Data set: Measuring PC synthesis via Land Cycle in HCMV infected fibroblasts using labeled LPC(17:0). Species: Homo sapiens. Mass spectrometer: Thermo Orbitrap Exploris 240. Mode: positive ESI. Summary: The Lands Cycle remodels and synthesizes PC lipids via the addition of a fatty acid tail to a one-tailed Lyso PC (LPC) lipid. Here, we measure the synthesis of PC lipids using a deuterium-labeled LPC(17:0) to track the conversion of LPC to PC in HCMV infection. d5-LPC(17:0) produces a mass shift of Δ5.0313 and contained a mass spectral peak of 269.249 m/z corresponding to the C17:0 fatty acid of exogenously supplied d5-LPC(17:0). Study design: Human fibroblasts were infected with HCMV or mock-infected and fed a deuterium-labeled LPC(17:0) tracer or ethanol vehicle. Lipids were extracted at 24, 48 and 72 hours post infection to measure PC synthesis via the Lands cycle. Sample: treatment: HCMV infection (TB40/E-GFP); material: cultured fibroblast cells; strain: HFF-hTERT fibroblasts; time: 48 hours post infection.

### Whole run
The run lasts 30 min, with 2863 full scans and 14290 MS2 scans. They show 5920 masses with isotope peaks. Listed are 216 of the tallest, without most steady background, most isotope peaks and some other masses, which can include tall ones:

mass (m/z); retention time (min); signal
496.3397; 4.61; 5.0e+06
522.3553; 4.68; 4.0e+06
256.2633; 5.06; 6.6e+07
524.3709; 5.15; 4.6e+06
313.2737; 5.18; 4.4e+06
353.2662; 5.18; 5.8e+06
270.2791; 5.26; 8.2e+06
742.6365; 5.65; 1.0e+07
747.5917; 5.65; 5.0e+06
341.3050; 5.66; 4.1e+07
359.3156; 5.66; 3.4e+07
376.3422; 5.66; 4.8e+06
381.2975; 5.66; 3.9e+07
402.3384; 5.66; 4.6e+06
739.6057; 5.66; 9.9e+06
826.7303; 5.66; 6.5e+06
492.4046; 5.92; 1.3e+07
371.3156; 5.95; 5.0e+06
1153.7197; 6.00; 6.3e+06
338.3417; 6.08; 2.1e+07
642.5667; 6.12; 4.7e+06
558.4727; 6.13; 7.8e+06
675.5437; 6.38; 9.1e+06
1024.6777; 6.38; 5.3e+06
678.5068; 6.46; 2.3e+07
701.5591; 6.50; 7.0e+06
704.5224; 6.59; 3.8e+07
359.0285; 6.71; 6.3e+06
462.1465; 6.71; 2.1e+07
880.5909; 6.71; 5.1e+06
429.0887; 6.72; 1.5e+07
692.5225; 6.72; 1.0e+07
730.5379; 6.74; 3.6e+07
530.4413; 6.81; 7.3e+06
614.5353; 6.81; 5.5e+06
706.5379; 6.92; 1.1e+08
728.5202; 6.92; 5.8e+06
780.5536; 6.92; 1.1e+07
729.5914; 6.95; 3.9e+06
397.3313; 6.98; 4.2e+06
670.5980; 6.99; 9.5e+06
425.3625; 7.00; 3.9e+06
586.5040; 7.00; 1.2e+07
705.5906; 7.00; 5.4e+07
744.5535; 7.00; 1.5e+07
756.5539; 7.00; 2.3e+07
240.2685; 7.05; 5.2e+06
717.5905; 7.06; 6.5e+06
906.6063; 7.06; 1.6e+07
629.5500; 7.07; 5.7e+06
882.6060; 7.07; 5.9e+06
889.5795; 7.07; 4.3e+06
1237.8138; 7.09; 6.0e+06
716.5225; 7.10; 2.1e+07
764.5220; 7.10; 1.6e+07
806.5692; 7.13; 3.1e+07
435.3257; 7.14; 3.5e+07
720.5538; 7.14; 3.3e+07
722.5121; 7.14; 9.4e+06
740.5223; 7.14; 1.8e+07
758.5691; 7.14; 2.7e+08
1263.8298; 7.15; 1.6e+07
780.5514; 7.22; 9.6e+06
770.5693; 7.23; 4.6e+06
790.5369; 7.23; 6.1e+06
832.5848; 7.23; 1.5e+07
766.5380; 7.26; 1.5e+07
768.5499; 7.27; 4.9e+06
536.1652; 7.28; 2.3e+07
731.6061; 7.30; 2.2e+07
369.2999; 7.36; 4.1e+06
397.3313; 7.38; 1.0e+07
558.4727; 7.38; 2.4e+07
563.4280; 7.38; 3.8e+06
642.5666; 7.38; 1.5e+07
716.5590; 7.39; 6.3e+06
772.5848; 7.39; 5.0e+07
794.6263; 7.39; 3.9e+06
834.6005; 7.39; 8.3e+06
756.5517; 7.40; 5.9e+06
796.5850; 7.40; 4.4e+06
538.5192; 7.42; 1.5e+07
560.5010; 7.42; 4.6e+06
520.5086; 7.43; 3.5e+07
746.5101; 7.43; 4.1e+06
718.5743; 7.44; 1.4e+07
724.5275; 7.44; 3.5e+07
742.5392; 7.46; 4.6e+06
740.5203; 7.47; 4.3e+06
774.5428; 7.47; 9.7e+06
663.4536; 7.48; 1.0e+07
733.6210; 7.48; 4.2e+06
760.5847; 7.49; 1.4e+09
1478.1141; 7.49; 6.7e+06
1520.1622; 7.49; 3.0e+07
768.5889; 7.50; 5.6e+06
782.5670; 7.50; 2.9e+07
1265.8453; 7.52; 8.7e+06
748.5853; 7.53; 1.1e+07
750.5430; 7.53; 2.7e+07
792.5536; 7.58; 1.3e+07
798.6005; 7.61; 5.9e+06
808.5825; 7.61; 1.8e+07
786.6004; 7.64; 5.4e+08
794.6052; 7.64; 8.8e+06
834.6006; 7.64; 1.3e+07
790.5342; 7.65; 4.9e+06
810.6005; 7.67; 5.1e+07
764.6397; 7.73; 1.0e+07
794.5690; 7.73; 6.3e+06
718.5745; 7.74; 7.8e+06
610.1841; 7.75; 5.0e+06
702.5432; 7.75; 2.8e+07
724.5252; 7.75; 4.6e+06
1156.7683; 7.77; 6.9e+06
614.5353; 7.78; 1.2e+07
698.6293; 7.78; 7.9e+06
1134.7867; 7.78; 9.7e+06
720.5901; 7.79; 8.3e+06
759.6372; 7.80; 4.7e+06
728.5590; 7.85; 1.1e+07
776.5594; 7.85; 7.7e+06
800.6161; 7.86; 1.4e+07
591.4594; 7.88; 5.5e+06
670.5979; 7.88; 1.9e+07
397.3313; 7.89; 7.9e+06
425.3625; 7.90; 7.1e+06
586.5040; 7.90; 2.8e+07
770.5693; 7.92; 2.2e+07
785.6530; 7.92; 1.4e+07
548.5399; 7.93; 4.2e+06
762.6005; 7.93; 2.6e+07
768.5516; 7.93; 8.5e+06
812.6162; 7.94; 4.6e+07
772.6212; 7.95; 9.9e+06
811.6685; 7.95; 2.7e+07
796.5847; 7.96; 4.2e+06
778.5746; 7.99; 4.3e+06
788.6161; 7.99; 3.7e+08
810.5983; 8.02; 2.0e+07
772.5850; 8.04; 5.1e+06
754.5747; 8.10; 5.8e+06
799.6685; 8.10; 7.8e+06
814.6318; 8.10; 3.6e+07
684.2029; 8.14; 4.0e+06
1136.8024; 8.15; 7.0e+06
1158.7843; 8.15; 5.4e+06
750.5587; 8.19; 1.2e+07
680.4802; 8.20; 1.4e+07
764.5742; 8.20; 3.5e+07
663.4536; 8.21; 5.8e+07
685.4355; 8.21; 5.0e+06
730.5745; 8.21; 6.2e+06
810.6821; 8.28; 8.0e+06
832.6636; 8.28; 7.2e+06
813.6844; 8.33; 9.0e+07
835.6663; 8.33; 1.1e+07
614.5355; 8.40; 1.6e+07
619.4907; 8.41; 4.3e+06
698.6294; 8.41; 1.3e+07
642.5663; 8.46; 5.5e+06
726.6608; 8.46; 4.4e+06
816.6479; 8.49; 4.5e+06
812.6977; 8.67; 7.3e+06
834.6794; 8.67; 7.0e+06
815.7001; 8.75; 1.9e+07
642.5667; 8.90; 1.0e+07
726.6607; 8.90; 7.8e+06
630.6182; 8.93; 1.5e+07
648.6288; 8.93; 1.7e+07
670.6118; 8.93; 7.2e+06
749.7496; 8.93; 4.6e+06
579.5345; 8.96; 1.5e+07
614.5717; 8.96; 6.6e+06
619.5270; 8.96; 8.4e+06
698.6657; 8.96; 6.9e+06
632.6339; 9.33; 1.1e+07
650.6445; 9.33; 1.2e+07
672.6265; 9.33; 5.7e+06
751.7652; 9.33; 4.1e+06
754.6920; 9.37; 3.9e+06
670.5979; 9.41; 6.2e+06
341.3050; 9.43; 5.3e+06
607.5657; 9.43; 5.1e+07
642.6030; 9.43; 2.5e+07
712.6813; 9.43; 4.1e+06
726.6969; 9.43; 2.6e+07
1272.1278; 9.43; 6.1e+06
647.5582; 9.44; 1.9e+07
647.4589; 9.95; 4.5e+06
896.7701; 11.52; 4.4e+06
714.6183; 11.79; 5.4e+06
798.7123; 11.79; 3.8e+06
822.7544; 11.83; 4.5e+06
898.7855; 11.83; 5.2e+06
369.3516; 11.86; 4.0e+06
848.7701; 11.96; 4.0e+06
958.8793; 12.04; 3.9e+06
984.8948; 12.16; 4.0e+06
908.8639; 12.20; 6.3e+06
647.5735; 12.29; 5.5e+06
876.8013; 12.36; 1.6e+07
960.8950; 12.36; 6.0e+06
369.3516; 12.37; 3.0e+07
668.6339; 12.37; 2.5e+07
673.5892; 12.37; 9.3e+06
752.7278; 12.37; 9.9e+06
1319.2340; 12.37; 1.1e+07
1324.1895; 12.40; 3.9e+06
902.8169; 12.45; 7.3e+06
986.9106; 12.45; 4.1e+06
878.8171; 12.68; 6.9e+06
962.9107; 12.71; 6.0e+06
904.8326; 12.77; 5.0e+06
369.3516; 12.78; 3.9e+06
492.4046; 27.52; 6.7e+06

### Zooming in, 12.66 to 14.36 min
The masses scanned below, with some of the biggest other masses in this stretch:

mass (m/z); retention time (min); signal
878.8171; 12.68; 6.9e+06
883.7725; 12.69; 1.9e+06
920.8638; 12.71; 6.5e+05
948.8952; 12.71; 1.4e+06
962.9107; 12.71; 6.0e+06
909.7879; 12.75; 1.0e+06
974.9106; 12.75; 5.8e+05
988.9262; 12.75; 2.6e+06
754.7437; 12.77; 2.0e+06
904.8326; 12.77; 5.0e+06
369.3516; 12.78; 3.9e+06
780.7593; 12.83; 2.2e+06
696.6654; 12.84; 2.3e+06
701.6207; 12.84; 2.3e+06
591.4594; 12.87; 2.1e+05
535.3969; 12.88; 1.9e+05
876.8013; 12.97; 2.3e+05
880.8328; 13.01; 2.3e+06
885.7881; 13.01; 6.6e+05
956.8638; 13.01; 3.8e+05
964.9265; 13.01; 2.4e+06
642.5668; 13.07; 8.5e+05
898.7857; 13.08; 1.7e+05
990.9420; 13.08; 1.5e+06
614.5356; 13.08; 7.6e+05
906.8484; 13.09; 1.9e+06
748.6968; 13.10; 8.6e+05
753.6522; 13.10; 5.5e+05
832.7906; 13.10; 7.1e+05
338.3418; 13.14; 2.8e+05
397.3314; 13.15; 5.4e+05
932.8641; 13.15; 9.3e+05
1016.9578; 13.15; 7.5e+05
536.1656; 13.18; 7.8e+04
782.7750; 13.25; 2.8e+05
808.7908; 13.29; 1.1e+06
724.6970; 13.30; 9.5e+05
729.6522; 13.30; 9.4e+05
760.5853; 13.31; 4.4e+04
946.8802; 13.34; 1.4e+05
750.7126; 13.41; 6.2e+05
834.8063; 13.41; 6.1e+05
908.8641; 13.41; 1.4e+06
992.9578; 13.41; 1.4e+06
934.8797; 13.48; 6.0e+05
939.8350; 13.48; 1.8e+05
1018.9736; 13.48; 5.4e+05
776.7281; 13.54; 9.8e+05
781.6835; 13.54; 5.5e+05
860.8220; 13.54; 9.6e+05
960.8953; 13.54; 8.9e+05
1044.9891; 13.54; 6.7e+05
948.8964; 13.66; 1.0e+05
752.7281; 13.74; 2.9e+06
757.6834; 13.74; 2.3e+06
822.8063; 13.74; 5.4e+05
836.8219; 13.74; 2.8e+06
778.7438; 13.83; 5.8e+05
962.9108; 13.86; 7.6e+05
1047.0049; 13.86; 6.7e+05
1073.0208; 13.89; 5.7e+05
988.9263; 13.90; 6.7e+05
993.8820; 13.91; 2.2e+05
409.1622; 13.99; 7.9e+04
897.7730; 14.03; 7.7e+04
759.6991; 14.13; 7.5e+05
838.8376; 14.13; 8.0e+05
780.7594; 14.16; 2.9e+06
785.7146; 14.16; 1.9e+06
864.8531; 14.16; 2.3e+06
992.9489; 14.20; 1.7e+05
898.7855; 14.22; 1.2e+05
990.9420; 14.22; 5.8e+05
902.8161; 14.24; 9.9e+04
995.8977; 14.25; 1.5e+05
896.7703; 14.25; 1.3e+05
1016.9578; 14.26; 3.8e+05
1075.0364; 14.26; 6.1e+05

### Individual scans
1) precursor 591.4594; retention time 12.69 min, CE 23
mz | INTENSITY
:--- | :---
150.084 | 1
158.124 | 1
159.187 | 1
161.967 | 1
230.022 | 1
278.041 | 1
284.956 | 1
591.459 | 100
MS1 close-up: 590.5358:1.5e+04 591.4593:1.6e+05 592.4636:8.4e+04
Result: The ion is C34H64NaO6+. This ion alone may not settle the call.

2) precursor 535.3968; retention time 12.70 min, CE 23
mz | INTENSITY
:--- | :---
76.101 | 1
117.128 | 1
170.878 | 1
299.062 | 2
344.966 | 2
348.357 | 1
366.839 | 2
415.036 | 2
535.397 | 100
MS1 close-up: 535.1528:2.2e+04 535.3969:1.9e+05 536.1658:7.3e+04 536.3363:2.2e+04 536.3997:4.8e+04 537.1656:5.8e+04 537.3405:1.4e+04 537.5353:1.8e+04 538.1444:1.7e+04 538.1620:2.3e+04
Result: Likely siloxane background ion. A better scan would help confirm this.

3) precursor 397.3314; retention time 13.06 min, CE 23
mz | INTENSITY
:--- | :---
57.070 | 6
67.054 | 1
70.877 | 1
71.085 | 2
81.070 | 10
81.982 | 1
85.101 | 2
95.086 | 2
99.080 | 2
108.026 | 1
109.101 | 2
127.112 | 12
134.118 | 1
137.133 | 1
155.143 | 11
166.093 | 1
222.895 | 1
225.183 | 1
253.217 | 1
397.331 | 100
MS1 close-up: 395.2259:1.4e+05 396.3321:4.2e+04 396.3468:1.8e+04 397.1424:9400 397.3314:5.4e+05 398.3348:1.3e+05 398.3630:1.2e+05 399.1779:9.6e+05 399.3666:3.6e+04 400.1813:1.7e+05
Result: The ion is C24H45O4+. Class: Fatty Acyls.
Assigned peaks: 397.331 C24H45O4+ precursor; 253.217 C16H29O2+; 155.143 C10H19O+; 137.133 C10H17+; 127.112 C8H15O+; 109.101 C8H13+; 99.080 C6H11O+; 95.086 C7H11+; 85.101 C6H13+; 81.070 C6H9+; 71.085 C5H11+; 67.054 C5H7+; 57.070 C4H9+

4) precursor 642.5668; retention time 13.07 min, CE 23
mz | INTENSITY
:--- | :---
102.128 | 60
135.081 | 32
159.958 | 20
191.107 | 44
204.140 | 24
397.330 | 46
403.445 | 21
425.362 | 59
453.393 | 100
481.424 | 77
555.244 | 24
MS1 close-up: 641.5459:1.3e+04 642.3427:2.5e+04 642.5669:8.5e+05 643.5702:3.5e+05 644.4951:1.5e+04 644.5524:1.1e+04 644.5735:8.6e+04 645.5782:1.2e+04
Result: The ion is C38H76NO6+. Class: Glycerolipids.
Assigned peaks: 481.424 C30H57O4+; 453.393 C28H53O4+; 425.362 C26H49O4+; 397.330 C24H45O4+; 191.107 C12H15O2+; 135.081 C9H11O+

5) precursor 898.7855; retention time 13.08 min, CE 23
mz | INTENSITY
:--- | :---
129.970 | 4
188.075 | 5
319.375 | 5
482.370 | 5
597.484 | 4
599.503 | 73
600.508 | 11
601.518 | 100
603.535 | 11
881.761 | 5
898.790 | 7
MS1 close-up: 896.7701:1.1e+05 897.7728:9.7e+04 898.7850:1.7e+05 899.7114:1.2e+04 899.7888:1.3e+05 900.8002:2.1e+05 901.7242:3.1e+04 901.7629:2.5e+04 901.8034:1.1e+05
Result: [M+NH4]+ of TG 54:5, C57H100O6 (rule-based lipid annotation). Only the total of carbons and double bonds is known.
Assigned peaks: 898.790 C57H104NO6+ precursor; 881.761 C57H101O6+ (loss of NH3); 603.535 C39H71O4+; 601.518 C39H69O4+; 599.503 C39H67O4+

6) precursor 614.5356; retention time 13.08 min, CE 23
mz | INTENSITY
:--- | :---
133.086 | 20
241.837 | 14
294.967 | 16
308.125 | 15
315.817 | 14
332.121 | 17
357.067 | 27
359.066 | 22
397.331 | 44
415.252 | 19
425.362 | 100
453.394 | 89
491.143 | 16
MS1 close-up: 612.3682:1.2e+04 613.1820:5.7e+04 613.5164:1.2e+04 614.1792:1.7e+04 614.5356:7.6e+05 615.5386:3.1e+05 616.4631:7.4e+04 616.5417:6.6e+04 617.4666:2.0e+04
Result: Likely formula C36H68O6 ([M+NH4]+, ion C36H72NO6+). Class: Glycerolipids.
Assigned peaks: 453.394 C28H53O4+; 425.362 C26H49O4+; 397.331 C24H45O4+

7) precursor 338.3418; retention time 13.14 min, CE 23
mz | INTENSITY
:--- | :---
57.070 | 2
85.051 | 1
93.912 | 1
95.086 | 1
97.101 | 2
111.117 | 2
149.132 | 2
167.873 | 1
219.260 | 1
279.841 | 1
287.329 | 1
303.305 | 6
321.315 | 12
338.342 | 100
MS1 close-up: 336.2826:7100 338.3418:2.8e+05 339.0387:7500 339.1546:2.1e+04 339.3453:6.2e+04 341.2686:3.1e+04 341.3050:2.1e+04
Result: The ion is C22H44NO+.
Assigned peaks: 338.342 C22H44NO+ precursor; 321.315 C22H41O+ (loss of NH3); 303.305 C22H39+ (loss of H2O + NH3); 149.132 C11H17+; 111.117 C8H15+; 97.101 C7H13+; 95.086 C7H11+; 57.070 C4H9+

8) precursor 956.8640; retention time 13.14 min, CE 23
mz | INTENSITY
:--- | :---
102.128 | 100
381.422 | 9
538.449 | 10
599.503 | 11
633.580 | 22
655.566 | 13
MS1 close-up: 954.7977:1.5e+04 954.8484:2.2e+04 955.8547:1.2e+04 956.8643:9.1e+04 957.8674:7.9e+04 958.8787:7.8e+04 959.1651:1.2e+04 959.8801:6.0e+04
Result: The ion is C61H114NO6+. Class: Glycerolipids.
Assigned peaks: 655.566 C43H75O4+; 633.580 C41H77O4+; 599.503 C39H67O4+

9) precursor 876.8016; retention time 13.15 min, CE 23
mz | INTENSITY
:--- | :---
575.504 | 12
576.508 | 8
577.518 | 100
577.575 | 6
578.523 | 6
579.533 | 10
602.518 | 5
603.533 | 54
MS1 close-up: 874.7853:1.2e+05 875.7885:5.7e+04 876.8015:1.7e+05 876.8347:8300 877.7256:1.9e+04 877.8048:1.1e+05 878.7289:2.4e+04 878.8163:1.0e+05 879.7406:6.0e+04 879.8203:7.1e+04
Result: Level 3: TG 52:2 | C55H102O6 | [M+NH4]+.
Assigned peaks: 603.533 C39H71O4+; 577.518 C37H69O4+; 575.504 C37H67O4+

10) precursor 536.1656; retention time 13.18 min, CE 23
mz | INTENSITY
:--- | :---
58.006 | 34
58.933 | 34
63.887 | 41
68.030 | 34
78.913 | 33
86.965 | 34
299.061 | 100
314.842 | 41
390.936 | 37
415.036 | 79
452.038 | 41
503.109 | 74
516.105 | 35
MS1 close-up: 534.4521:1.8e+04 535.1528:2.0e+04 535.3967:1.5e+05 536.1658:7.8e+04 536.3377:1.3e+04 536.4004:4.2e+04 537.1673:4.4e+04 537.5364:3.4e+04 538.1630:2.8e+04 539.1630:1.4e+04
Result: Likely siloxane background ion. A better scan would help confirm this.

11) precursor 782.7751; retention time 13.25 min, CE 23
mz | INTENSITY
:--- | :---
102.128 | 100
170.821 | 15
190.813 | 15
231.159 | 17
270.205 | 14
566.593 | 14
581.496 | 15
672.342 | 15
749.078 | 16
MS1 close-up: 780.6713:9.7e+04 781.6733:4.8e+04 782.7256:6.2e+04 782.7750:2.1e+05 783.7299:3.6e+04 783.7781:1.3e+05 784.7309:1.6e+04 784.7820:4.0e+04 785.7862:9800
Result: Ion formula probably C53H100NO2+.

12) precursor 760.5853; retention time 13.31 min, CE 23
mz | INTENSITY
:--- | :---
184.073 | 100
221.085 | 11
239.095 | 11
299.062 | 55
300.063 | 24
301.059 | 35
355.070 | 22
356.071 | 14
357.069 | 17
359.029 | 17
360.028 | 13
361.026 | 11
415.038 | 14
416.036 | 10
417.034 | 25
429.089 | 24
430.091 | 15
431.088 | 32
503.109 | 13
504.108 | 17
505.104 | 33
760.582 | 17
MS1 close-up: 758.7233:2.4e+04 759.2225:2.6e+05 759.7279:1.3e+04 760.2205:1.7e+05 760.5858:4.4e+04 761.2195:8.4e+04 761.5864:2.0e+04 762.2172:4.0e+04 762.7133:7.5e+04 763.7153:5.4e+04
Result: Likely formula C42H82NO8P ([M+H]+, ion C42H83NO8P+). The spectrum may be mixed.

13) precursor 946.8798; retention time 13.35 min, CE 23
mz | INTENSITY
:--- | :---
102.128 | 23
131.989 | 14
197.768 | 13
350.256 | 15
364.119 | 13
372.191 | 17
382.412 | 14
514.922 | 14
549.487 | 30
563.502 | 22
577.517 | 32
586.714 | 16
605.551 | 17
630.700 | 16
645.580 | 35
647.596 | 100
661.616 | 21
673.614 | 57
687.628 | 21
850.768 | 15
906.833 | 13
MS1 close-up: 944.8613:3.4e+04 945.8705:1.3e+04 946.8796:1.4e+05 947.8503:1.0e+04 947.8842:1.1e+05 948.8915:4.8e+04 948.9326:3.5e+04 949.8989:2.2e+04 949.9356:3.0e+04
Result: The ion is C60H116NO6+. Class: Glycerolipids.
Assigned peaks: 687.628 C45H83O4+; 673.614 C44H81O4+; 647.596 C42H79O4+; 645.580 C42H77O4+; 605.551 C39H73O4+; 563.502 C36H67O4+; 549.487 C35H65O4+

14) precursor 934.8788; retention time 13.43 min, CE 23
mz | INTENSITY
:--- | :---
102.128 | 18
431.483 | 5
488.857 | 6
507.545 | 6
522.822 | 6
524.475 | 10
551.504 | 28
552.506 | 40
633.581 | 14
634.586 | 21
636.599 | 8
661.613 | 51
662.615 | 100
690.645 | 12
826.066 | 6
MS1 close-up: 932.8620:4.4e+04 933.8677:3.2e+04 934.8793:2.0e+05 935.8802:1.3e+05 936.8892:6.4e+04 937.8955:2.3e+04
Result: The ion is C59H116NO6+.

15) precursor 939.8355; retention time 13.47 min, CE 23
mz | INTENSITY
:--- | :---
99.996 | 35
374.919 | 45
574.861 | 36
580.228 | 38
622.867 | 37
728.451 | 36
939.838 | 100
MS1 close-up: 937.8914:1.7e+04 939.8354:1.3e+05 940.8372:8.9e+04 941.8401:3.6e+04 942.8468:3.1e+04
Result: The ion is C59H112NaO6+. This ion alone may not settle the call. Much of the strong signal is not assigned to this ion.

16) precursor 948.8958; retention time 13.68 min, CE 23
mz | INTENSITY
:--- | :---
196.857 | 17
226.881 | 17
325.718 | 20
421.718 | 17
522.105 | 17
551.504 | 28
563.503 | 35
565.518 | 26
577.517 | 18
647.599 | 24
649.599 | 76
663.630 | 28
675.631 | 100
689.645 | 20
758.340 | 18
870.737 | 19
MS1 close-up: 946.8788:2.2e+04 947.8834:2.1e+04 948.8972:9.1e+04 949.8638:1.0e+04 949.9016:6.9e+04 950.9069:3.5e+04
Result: The ion is C60H118NO6+.

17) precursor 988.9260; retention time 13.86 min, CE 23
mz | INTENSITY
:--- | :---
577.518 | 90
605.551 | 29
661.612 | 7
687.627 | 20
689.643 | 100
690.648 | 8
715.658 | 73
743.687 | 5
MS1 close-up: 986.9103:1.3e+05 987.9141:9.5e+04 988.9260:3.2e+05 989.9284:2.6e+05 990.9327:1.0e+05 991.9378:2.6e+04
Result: [M+NH4]+ of TG 60:2, C63H118O6 (rule-based lipid annotation). Only the total of carbons and double bonds is known.
Assigned peaks: 715.658 C47H87O4+; 689.643 C45H85O4+; 687.627 C45H83O4+; 661.612 C43H81O4+; 605.551 C39H73O4+; 577.518 C37H69O4+

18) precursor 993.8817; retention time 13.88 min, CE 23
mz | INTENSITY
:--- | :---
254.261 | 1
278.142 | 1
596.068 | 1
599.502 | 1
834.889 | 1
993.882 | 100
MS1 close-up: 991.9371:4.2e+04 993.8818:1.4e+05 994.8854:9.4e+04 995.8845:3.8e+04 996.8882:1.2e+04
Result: Appears at about the same time as scan 17, and together they fit one molecule, C63H118O6, as [M+NH4]+ there and [M+Na]+ here. The ion is then C63H118NaO6+.

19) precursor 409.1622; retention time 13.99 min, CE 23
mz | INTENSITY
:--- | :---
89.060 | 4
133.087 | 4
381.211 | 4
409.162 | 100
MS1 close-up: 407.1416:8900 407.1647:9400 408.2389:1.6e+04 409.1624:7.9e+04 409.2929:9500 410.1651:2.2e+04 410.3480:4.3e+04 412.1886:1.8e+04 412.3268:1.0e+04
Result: The ion is C22H26NaO6+. This ion alone may not settle the call.

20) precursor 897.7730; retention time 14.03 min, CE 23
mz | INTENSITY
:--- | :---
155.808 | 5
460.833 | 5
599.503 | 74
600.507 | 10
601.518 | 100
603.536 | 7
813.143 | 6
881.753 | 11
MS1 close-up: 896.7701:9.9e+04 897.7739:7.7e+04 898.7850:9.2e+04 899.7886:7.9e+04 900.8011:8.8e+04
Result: Ion formula probably C57H102NO6+.

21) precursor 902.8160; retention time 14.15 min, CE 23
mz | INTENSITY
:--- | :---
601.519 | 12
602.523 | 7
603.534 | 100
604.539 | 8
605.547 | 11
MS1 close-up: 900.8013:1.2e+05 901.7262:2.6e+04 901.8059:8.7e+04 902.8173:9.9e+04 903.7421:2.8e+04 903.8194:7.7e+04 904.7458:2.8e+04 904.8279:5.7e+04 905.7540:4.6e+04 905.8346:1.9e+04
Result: Lipid: TG 54:3 (C57H104O6, [M+NH4]+).
Assigned peaks: 603.534 C39H71O4+; 601.519 C39H69O4+

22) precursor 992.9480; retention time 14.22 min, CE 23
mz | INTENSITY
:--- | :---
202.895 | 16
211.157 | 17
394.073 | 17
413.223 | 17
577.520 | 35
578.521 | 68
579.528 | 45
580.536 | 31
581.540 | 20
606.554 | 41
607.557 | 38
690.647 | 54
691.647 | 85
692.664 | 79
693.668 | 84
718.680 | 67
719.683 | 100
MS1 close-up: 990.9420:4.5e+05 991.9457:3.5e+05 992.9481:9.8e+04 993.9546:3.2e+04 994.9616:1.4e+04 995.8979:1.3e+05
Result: Ion formula probably C63H124NO6+. The selected precursor is its M+2 isotope peak.

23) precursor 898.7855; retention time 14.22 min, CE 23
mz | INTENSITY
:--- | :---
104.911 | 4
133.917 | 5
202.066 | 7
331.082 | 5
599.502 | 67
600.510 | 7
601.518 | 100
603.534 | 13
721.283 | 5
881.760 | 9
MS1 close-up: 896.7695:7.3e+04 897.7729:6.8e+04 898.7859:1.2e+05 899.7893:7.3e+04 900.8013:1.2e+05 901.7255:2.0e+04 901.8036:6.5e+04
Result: [M+NH4]+ of TG 54:5, C57H100O6 (rule-based lipid annotation).
Assigned peaks: 881.760 C57H101O6+ (loss of NH3); 603.534 C39H71O4+; 601.518 C39H69O4+; 599.502 C39H67O4+; 202.066 C15H8N+

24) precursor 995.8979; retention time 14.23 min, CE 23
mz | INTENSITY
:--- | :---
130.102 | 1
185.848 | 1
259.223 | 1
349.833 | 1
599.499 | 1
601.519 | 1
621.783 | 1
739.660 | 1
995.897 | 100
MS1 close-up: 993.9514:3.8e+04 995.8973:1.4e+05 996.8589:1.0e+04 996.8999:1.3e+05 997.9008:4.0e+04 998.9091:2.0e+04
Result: Ion formula probably C63H120NaO6+. This ion alone may not settle the call.

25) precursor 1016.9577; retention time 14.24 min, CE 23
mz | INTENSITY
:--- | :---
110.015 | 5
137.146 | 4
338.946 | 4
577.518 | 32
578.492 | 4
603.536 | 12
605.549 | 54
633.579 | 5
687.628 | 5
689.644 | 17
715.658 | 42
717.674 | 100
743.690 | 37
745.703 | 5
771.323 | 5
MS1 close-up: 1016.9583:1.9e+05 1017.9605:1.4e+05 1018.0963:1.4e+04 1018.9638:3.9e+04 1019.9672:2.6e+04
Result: triacylglycerol; TG 62:2; C65H122O6; [M+NH4]+. Sum composition; the individual chains are not resolved.
Assigned peaks: 743.690 C49H91O4+; 717.674 C47H89O4+; 715.658 C47H87O4+; 689.644 C45H85O4+; 687.628 C45H83O4+; 605.549 C39H73O4+; 603.536 C39H71O4+; 577.518 C37H69O4+

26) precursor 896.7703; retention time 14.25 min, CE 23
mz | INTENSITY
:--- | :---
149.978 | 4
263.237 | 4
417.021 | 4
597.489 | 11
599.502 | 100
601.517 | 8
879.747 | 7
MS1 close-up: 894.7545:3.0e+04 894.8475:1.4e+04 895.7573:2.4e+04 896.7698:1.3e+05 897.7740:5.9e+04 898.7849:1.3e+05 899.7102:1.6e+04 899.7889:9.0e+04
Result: triacylglycerol; TG 54:6; C57H98O6; [M+NH4]+.
Assigned peaks: 601.517 C39H69O4+; 599.502 C39H67O4+; 597.489 C39H65O4+; 263.237 C18H31O+

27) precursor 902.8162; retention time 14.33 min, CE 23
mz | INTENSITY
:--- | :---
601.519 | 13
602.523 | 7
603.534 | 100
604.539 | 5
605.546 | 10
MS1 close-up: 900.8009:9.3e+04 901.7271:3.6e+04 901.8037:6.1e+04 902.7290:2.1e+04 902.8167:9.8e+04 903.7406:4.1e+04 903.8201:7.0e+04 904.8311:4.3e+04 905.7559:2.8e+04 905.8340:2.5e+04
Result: Level 3: TG 54:3 | C57H104O6 | [M+NH4]+.
Assigned peaks: 603.534 C39H71O4+; 601.519 C39H69O4+

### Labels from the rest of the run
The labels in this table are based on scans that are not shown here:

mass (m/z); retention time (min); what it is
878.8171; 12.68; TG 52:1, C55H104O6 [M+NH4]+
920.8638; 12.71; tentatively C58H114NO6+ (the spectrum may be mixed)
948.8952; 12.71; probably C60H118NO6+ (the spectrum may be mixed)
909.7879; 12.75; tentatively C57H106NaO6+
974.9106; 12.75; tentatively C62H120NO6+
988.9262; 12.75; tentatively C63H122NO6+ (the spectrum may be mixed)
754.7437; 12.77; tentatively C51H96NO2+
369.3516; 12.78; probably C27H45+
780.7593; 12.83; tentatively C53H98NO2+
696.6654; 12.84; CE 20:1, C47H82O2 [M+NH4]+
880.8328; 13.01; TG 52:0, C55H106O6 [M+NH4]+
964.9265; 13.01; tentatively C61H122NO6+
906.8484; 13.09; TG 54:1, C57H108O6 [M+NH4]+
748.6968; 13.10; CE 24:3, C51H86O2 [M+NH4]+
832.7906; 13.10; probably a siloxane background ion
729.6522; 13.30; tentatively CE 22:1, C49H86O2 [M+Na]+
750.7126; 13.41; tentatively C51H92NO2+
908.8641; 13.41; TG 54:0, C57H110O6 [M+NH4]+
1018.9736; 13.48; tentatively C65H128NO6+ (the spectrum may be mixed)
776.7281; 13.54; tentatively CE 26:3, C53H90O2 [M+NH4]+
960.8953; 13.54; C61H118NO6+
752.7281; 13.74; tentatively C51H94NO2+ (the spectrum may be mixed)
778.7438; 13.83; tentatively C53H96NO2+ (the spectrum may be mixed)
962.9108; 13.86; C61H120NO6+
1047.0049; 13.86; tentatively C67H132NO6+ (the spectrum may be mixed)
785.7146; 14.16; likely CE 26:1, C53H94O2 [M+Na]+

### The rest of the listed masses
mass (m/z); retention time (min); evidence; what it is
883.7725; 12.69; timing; probably [M+Na]+ of the molecule that gives 878.8171 (TG 52:1)
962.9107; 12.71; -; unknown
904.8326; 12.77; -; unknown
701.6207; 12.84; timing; probably [M+Na]+ of the molecule that gives 696.6654 (CE 20:1)
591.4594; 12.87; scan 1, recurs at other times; probably C34H64NaO6+ (perhaps background, or a peak's tail)
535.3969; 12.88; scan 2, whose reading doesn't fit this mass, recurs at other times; unknown (perhaps background, or a peak's tail)
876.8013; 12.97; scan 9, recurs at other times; TG 52:2, C55H102O6 [M+NH4]+ (perhaps background, or a peak's tail)
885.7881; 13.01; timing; probably [M+Na]+ of the molecule that gives 880.8328 (TG 52:0)
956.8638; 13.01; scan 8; C61H114NO6+
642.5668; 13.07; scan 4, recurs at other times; C38H76NO6+ (perhaps background, or a peak's tail)
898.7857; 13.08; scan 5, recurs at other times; TG 54:5, C57H100O6 [M+NH4]+ (perhaps background, or a peak's tail)
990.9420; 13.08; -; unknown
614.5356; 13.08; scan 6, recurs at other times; probably C36H68O6 [M+NH4]+ (perhaps background, or a peak's tail)
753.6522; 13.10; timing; probably [M+Na]+ of the molecule that gives 748.6968 (CE 24:3)
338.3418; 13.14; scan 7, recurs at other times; C22H44NO+ (perhaps background, or a peak's tail)
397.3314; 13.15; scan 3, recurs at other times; C24H45O4+ (perhaps background, or a peak's tail)
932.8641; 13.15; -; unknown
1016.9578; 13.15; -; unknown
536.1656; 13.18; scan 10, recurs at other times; probably a siloxane background ion (perhaps background, or a peak's tail)
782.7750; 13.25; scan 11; tentatively C53H100NO2+
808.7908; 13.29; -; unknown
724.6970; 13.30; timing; probably [M+NH4]+ of the molecule that gives 729.6522 (tentatively CE 22:1)
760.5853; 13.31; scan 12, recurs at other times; probably C42H82NO8P [M+H]+ (the spectrum may be mixed) (perhaps background, or a peak's tail)
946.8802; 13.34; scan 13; C60H116NO6+
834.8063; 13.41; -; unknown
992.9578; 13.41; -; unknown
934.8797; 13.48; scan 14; probably C59H116NO6+
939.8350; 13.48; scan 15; probably C59H112NaO6+ (the spectrum may be mixed)
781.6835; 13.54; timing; probably [M+Na]+ of the molecule that gives 776.7281 (tentatively CE 26:3)
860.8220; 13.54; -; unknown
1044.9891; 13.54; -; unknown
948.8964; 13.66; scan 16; probably C60H118NO6+
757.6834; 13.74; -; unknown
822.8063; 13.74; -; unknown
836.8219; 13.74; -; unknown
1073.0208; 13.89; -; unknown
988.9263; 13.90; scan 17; TG 60:2, C63H118O6 [M+NH4]+
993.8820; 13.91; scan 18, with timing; probably [M+Na]+ of the molecule that gives 988.9263 (TG 60:2)
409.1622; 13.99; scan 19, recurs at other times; probably C22H26NaO6+ (perhaps background, or a peak's tail)
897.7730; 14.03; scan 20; perhaps an isotope peak of C57H102NO6+
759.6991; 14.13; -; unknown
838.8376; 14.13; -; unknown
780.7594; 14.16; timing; probably [M+NH4]+ of the molecule that gives 785.7146 (likely CE 26:1)
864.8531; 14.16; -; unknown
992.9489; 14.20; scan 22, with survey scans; probably an isotope peak of 990.9420
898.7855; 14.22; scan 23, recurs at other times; TG 54:5, C57H100O6 [M+NH4]+ (perhaps background, or a peak's tail)
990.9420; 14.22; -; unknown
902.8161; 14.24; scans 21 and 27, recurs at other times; TG 54:3, C57H104O6 [M+NH4]+ (perhaps background, or a peak's tail)
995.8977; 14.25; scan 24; tentatively C63H120NaO6+
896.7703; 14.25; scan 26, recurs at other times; TG 54:6, C57H98O6 [M+NH4]+ (perhaps background, or a peak's tail)
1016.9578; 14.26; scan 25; TG 62:2, C65H122O6 [M+NH4]+
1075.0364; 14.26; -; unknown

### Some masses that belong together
- At 12.68 min, 2 masses probably come from one molecule, TG 52:1 (C55H104O6): 878.8171 [M+NH4]+ and 883.7725 [M+Na]+.
- At 12.84 min, 2 masses probably come from one molecule, CE 20:1 (C47H82O2): 696.6654 [M+NH4]+ and 701.6207 [M+Na]+.
- At 13.01 min, 2 masses probably come from one molecule, TG 52:0 (C55H106O6): 880.8328 [M+NH4]+ and 885.7881 [M+Na]+.
- At 13.10 min, 2 masses probably come from one molecule, CE 24:3 (C51H86O2): 748.6968 [M+NH4]+ and 753.6522 [M+Na]+.
- At 13.30 min, 2 masses probably come from one molecule, tentatively CE 22:1 (C49H86O2): 729.6522 [M+Na]+ and 724.6970 [M+NH4]+.
- At 13.54 min, 2 masses probably come from one molecule, tentatively CE 26:3 (C53H90O2): 776.7281 [M+NH4]+ and 781.6835 [M+Na]+.
- At 13.90 min, 2 masses probably come from one molecule, TG 60:2 (C63H118O6): 988.9263 [M+NH4]+ and 993.8820 [M+Na]+.
- At 14.16 min, 2 masses probably come from one molecule, likely CE 26:1 (C53H94O2): 785.7146 [M+Na]+ and 780.7594 [M+NH4]+.